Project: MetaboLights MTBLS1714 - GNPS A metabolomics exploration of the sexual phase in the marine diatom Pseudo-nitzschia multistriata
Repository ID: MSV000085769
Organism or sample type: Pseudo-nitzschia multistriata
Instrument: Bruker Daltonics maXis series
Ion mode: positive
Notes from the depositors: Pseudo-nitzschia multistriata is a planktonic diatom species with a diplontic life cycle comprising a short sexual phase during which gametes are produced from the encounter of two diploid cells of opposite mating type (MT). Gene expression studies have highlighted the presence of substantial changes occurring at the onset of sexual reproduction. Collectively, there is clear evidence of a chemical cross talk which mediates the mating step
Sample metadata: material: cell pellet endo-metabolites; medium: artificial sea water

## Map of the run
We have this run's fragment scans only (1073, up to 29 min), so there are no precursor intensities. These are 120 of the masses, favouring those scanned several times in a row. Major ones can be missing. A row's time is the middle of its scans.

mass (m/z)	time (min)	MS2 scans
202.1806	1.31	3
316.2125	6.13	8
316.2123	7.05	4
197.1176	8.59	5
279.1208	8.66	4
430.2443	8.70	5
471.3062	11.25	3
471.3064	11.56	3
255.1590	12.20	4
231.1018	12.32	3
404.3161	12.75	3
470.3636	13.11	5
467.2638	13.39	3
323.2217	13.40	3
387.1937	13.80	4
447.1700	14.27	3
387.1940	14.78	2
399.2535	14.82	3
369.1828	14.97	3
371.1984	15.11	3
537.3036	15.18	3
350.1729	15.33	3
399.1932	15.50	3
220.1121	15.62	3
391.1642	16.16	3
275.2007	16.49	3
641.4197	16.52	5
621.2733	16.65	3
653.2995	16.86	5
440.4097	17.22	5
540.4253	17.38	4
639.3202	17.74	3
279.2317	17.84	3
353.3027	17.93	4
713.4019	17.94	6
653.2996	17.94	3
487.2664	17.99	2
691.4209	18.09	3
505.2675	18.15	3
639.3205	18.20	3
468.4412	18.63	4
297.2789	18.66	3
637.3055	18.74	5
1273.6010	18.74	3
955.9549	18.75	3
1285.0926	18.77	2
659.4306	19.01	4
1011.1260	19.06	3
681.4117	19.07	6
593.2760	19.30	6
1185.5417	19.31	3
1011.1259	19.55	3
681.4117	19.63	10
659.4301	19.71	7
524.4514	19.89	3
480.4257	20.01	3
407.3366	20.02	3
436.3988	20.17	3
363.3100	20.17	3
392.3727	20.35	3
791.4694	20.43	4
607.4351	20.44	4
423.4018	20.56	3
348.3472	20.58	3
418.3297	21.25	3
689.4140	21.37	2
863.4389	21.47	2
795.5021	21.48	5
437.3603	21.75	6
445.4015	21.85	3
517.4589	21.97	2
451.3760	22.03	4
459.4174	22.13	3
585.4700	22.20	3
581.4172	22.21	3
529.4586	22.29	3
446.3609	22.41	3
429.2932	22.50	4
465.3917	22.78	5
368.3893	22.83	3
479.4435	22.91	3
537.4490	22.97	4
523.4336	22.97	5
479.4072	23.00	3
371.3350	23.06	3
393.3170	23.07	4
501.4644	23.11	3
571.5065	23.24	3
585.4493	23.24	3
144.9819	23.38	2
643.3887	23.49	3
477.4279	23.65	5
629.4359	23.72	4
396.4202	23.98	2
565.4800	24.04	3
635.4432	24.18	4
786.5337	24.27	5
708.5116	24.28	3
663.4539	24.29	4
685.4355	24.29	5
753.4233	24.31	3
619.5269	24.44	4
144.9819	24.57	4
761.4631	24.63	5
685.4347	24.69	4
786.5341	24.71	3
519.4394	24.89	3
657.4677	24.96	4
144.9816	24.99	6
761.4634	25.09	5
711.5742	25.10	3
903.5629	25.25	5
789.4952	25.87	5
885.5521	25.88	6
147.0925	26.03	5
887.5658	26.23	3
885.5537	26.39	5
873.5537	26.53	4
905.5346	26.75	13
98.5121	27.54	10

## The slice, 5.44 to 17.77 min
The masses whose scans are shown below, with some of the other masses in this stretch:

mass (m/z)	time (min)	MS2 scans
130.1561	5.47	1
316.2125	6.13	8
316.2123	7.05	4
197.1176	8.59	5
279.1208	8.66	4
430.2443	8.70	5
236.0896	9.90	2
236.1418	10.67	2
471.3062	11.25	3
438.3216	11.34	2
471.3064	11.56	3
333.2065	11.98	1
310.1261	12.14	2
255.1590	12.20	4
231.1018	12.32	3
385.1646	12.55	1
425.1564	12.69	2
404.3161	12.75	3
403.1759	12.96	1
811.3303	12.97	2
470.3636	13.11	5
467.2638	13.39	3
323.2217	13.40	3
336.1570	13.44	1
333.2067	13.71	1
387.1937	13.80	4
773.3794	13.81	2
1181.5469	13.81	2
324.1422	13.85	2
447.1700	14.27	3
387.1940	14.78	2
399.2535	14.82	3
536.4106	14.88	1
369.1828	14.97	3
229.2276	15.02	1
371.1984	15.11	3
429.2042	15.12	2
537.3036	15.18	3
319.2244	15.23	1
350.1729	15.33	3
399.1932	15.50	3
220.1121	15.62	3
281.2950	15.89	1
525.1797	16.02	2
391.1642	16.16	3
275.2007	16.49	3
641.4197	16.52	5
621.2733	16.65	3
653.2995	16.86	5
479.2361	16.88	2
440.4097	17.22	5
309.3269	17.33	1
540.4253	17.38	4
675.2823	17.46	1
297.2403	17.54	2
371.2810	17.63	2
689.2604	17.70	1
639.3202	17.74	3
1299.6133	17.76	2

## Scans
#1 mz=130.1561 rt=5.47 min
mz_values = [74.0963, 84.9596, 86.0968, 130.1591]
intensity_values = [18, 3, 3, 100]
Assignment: The ion is C8H20N+.
Peak assignments: 74.0963 C4H12N+; 86.0968 C5H12N+; 130.1591 precursor

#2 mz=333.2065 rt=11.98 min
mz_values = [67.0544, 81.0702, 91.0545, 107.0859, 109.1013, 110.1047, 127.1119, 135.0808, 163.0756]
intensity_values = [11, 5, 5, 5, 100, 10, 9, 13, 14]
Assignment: The ion is C20H29O4+.
Peak assignments: 67.0544 C5H7+; 81.0702 C6H9+; 91.0545 C7H7+; 107.0859 C8H11+; 109.1013 C8H13+; 127.1119 C8H15O+; 135.0808 C9H11O+; 163.0756 C10H11O2+

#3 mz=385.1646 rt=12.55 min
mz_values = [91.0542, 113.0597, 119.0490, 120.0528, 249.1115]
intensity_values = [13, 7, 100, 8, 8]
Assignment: Ion C22H25O6+, likely [M+H]+ of C22H24O6; structure open.
Peak assignments: 91.0542 C7H7+; 113.0597 C6H9O2+; 119.0490 C8H7O+; 249.1115 C14H17O4+

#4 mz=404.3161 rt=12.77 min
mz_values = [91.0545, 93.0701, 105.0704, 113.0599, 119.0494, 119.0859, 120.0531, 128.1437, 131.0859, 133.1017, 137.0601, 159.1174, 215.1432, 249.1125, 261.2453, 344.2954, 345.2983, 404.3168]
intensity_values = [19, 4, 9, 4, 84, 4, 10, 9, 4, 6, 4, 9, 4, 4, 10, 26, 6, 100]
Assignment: The ion is C25H42NO3+.
Peak assignments: 91.0545 C7H7+; 93.0701 C7H9+; 105.0704 C8H9+; 113.0599 C6H9O2+; 119.0494 C8H7O+; 119.0859 C9H11+; 128.1437 C8H18N+; 131.0859 C10H11+; 133.1017 C10H13+; 137.0601 C8H9O2+; 159.1174 C12H15+; 215.1432 C15H19O+; 261.2453 C18H31N+•; 344.2954 C23H38NO+; 404.3168 precursor

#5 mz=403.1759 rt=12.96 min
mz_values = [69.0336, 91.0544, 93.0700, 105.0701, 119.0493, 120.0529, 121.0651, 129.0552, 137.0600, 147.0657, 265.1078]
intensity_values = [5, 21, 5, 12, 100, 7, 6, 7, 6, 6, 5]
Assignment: Ion C22H27O7+, likely [M+H]+ of C22H26O7; structure open. Class: Benzene and substituted derivatives.
Peak assignments: 69.0336 C4H5O+; 91.0544 C7H7+; 93.0700 C7H9+; 105.0701 C8H9+; 119.0493 C8H7O+; 121.0651 C8H9O+; 129.0552 C6H9O3+; 137.0600 C8H9O2+; 147.0657 C6H11O4+; 265.1078 C14H17O5+
Candidates for C22H26O7 [M+H]+, with the chance of each: Cc1ccc(C2OC3COC(c4ccc(CO)cc4)OC3C(C(O)CO)O2)cc1 (in silico): 6%; Cc1ccc(C2OCC3OC(c4ccc(CO)cc4)OC(C(O)CO)C3O2)cc1 (in silico): 4%; Cc1ccc(C(=O)OCC(O)C(O)C(O)C2COC(c3ccc(C)cc3)O2)cc1 (in silico): 4%; other: 86%

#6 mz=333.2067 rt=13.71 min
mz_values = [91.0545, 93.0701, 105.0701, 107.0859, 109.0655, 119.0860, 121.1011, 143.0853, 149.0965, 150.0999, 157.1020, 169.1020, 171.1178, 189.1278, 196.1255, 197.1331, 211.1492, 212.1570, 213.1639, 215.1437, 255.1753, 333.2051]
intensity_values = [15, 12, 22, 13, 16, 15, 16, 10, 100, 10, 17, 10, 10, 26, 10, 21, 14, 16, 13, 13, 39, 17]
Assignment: The ion is C20H29O4+.
Peak assignments: 91.0545 C7H7+; 93.0701 C7H9+; 105.0701 C8H9+; 107.0859 C8H11+; 109.0655 C7H9O+; 119.0860 C9H11+; 121.1011 C9H13+; 143.0853 C11H11+; 149.0965 C10H13O+; 157.1020 C12H13+; 169.1020 C13H13+; 171.1178 C13H15+; 189.1278 C13H17O+; 196.1255 C15H16+•; 197.1331 C15H17+; 211.1492 C16H19+; 212.1570 C16H20+•; 213.1639 C16H21+; 215.1437 C15H19O+; 255.1753 C18H23O+; 333.2051 precursor

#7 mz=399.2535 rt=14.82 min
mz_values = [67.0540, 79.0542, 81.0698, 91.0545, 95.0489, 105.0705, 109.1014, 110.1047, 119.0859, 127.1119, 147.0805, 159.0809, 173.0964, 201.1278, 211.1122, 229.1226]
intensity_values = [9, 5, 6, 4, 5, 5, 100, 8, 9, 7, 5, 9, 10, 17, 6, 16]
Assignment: The ion is C25H35O4+. Class: Prenol lipids.
Peak assignments: 67.0540 C5H7+; 79.0542 C6H7+; 81.0698 C6H9+; 91.0545 C7H7+; 95.0489 C6H7O+; 105.0705 C8H9+; 109.1014 C8H13+; 119.0859 C9H11+; 127.1119 C8H15O+; 147.0805 C10H11O+; 159.0809 C11H11O+; 173.0964 C12H13O+; 201.1278 C14H17O+; 211.1122 C15H15O+; 229.1226 C15H17O2+

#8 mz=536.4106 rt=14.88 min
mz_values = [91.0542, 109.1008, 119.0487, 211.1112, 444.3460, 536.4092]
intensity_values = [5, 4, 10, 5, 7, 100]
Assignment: Tentative composition C35H54NO3+.
Peak assignments: 91.0542 C7H7+; 109.1008 C8H13+; 119.0487 C8H7O+; 211.1112 C15H15O+; 444.3460 C28H46NO3+; 536.4092 precursor

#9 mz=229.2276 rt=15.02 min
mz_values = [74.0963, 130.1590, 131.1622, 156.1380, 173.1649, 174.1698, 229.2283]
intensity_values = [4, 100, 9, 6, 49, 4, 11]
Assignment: Ion C13H29N2O+, likely [M+H]+ of C13H28N2O; structure open.
Peak assignments: 74.0963 C4H12N+; 130.1590 C8H20N+; 156.1380 C9H18NO+; 173.1649 C9H21N2O+; 229.2283 precursor

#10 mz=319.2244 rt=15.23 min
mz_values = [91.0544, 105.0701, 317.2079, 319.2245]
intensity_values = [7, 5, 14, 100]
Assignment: Tentative composition C18H32NaO3+.

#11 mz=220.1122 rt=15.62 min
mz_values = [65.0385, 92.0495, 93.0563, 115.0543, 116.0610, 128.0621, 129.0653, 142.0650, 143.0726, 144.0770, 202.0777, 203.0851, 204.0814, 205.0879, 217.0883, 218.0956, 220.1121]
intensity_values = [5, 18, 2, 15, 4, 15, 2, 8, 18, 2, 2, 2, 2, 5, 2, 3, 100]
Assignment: The ion is C16H14N+. Class: Naphthalenes.
Peak assignments: 65.0385 C5H5+; 92.0495 C6H6N+; 93.0563 C6H7N+•; 115.0543 C9H7+; 116.0610 C9H8+•; 128.0621 C10H8+•; 142.0650 C10H8N+; 143.0726 C10H9N+•; 202.0777 C16H10+•; 203.0851 C16H11+; 204.0814 C15H10N+; 205.0879 C15H11N+•; 220.1121 precursor

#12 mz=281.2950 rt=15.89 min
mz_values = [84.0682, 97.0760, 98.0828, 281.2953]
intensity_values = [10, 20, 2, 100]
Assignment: Ion C18H37N2+, likely [M+H]+ of C18H36N2; structure open.
Peak assignments: 97.0760 C5H9N2+; 281.2953 precursor
Candidates for C18H36N2 [M+H]+, with the chance of each: 2-pentadecyl-4,5-dihydro-1H-imidazole, CCCCCCCCCCCCCCCC1=NCCN1: 48%; other: 52%

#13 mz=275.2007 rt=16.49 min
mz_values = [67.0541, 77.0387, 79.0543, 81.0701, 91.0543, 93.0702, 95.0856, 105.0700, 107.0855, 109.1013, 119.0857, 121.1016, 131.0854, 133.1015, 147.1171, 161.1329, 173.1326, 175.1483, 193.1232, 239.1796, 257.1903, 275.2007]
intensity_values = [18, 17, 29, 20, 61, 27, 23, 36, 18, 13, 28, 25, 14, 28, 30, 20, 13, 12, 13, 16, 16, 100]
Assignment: The ion is C18H27O2+. Class: Fatty Acyls.
Peak assignments: 67.0541 C5H7+; 77.0387 C6H5+; 79.0543 C6H7+; 81.0701 C6H9+; 91.0543 C7H7+; 93.0702 C7H9+; 95.0856 C7H11+; 105.0700 C8H9+; 107.0855 C8H11+; 109.1013 C8H13+; 119.0857 C9H11+; 121.1016 C9H13+; 131.0854 C10H11+; 133.1015 C10H13+; 147.1171 C11H15+; 161.1329 C12H17+; 173.1326 C13H17+; 175.1483 C13H19+; 193.1232 C12H17O2+; 239.1796 C18H23+; 257.1903 C18H25O+; 275.2007 precursor

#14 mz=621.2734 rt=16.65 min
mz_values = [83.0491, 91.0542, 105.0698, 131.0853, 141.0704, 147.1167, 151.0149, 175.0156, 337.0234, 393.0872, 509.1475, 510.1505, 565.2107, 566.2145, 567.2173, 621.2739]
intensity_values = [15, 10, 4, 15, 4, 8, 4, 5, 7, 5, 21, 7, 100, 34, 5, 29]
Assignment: C22H42N6NaO13+ fits the precursor's mass; [M+Na]+ of C22H42N6O13. Structure not assigned.
Peak assignments: 83.0491 C5H7O+; 91.0542 C7H7+; 105.0698 C8H9+; 131.0853 C10H11+; 141.0704 C11H9+; 147.1167 C11H15+; 509.1475 C14H26N6NaO13+; 565.2107 C18H34N6NaO13+; 621.2739 precursor

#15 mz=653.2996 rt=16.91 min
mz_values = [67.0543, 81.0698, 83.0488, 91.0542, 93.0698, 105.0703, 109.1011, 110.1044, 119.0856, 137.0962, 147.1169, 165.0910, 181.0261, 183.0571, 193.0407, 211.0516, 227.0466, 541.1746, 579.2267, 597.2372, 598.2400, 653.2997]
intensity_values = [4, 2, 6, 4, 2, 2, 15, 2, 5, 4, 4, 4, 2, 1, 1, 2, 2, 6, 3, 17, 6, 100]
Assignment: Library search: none. Formula candidates: C40H42N2NaO5+, score 0.48. Precursor loses C4H8 to 597.2372. Small ions: 147.1169 C11H15+, 119.0856 C9H11+, 109.1011 C8H13+, 105.0703 C8H9+, 93.0698 C7H9+, 91.0542 C7H7+, 81.0698 C6H9+, 67.0543 C5H7+. Possible markers: 91.0542 (benzyl or tropylium).

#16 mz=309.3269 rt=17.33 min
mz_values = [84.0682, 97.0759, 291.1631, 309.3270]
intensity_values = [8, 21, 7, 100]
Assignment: Ion C20H41N2+, likely [M+H]+ of C20H40N2; structure open.
Peak assignments: 97.0759 C5H9N2+; 309.3270 precursor
Candidates for C20H40N2 [M+H]+, with the chance of each: 2-heptadecyl-4,5-dihydro-1H-imidazole, CCCCCCCCCCCCCCCCCC1=NCCN1: 47%; 2-(15-methylhexadecyl)-4,5-dihydro-1H-imidazole, CC(C)CCCCCCCCCCCCCCC1=NCCN1: 13%; other: 40%

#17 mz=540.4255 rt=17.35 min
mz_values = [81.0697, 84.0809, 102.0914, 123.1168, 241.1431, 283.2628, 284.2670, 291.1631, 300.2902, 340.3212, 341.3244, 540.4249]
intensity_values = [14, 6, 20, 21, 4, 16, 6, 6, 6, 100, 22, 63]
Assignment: Ion C31H58NO6+, likely [M+H]+ of C31H57NO6; structure open. Class: Fatty Acyls.
Peak assignments: 81.0697 C6H9+; 84.0809 C5H10N+; 102.0914 C5H12NO+; 123.1168 C9H15+; 241.1431 C13H21O4+; 283.2628 C18H35O2+; 300.2902 C18H38NO2+; 340.3212 C21H42NO2+; 540.4249 precursor
Candidates for C31H57NO6 [M+H]+, with the chance of each: CCCCCCCCCCCCCCCC(=O)OCCN1C(C)(C)CC(OC(=O)CCC(=O)O)CC1(C)C (in silico): 23%; other: 77%

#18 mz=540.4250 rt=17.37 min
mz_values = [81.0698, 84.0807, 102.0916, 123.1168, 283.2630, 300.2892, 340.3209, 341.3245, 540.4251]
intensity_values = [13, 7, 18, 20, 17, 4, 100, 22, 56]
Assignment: Ion C31H58NO6+, likely [M+H]+ of C31H57NO6; structure open. Class: Fatty Acyls.
Peak assignments: 81.0698 C6H9+; 84.0807 C5H10N+; 102.0916 C5H12NO+; 123.1168 C9H15+; 283.2630 C18H35O2+; 300.2892 C18H38NO2+; 340.3209 C21H42NO2+; 540.4251 precursor
Candidates for C31H57NO6 [M+H]+, with the chance of each: CCCCCCCCCCCCCCCC(=O)OCCN1C(C)(C)CC(OC(=O)CCC(=O)O)CC1(C)C (in silico): 23%; other: 77%

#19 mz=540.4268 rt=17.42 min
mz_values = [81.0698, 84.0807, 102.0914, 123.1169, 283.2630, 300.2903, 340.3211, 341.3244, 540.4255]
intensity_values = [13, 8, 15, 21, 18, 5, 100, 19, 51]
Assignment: Ion C31H58NO6+, likely [M+H]+ of C31H57NO6; structure open. Class: Fatty Acyls.
Peak assignments: 81.0698 C6H9+; 84.0807 C5H10N+; 102.0914 C5H12NO+; 123.1169 C9H15+; 283.2630 C18H35O2+; 300.2903 C18H38NO2+; 340.3211 C21H42NO2+; 540.4255 precursor
Candidates for C31H57NO6 [M+H]+, with the chance of each: CCCCCCCCCCCCCCCC(=O)OCCN1C(C)(C)CC(OC(=O)CCC(=O)O)CC1(C)C (in silico): 23%; other: 77%

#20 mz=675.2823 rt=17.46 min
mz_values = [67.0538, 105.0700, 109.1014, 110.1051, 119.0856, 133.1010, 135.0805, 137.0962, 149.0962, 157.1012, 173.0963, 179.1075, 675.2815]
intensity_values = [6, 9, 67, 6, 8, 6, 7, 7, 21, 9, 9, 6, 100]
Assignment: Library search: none. Formula candidates: C26H47N2O18+, score 0.14; C31H47O16+, score 0.10. Small ions: 157.1012 C12H13+, 133.1010 C10H13+, 119.0856 C9H11+, 109.1014 C8H13+, 105.0700 C8H9+, 67.0538 C5H7+.

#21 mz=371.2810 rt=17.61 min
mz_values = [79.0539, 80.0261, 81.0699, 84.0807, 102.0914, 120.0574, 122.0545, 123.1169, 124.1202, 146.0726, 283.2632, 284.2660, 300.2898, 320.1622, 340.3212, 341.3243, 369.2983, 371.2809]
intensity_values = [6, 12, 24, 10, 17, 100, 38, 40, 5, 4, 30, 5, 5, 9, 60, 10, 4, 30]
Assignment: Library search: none. Formula: undetermined. Small ions: 123.1169 C9H15+, 84.0807 C5H10N+, 81.0699 C6H9+, 79.0539 C6H7+.

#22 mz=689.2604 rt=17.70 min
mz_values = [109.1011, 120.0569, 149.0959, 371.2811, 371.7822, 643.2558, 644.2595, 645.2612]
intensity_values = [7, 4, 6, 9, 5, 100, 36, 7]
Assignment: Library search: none. Formula: undetermined. Precursor loses CH2O2 to 643.2558. Small ions: 109.1011 C8H13+.

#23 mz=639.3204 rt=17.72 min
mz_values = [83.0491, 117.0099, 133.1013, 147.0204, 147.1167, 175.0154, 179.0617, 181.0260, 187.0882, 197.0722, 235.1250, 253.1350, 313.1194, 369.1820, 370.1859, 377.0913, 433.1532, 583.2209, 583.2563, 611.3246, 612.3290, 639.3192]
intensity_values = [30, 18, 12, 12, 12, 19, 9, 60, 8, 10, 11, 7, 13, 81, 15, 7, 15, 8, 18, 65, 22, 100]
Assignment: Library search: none. Formula: undetermined. Precursor loses CO to 611.3246, C4H8 to 583.2563. Small ions: 147.1167 C11H15+, 133.1013 C10H13+.

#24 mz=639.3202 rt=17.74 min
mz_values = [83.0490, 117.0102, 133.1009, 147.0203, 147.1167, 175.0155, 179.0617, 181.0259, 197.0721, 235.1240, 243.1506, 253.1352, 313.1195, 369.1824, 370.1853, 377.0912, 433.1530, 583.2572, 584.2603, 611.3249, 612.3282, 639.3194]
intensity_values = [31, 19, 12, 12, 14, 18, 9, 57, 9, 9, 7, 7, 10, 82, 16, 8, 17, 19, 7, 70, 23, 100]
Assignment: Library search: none. Formula: undetermined. Precursor loses CO to 611.3249, C4H8 to 583.2572. Small ions: 147.1167 C11H15+, 133.1009 C10H13+.

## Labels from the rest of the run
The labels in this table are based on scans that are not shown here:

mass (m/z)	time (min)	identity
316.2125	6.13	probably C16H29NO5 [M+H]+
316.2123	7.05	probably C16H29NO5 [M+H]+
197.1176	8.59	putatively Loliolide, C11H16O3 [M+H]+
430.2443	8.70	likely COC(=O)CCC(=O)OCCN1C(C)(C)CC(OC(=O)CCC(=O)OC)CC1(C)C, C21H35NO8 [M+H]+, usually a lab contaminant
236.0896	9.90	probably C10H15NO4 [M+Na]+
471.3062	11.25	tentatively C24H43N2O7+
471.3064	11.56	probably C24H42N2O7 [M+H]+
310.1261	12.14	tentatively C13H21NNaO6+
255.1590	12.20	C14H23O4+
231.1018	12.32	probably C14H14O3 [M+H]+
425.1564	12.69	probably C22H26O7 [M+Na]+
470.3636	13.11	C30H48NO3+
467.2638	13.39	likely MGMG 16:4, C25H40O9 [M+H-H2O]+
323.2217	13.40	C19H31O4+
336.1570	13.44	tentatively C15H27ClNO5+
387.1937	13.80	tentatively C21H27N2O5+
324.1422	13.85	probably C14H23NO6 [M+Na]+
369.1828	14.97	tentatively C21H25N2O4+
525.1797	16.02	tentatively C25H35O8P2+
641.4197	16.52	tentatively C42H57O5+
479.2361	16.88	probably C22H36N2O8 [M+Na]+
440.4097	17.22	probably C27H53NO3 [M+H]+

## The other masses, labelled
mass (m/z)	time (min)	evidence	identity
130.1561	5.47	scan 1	C8H20N+
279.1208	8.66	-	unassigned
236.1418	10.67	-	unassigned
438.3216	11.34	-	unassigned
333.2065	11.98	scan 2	C20H29O4+
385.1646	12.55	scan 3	probably C22H24O6 [M+H]+
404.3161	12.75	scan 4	C25H42NO3+
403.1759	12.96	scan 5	probably C22H26O7 [M+H]+
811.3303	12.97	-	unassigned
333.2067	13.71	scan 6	C20H29O4+
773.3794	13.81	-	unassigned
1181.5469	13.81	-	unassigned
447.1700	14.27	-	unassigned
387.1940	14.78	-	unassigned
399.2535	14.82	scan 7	C25H35O4+
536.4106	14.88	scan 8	tentatively C35H54NO3+
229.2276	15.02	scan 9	probably C13H28N2O [M+H]+
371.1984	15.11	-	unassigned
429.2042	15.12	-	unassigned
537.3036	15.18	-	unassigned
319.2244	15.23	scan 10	tentatively C18H32NaO3+
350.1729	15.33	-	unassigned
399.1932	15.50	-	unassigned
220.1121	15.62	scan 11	C16H14N+
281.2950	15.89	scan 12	probably C18H36N2 [M+H]+
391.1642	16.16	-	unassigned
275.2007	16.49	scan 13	C18H27O2+
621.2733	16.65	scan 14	probably C22H42N6O13 [M+Na]+
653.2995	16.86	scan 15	unassigned
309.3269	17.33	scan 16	probably C20H40N2 [M+H]+
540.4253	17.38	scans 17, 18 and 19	probably C31H57NO6 [M+H]+
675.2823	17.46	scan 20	unassigned
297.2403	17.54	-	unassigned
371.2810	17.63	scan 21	unassigned
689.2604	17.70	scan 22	unassigned
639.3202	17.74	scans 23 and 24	unassigned
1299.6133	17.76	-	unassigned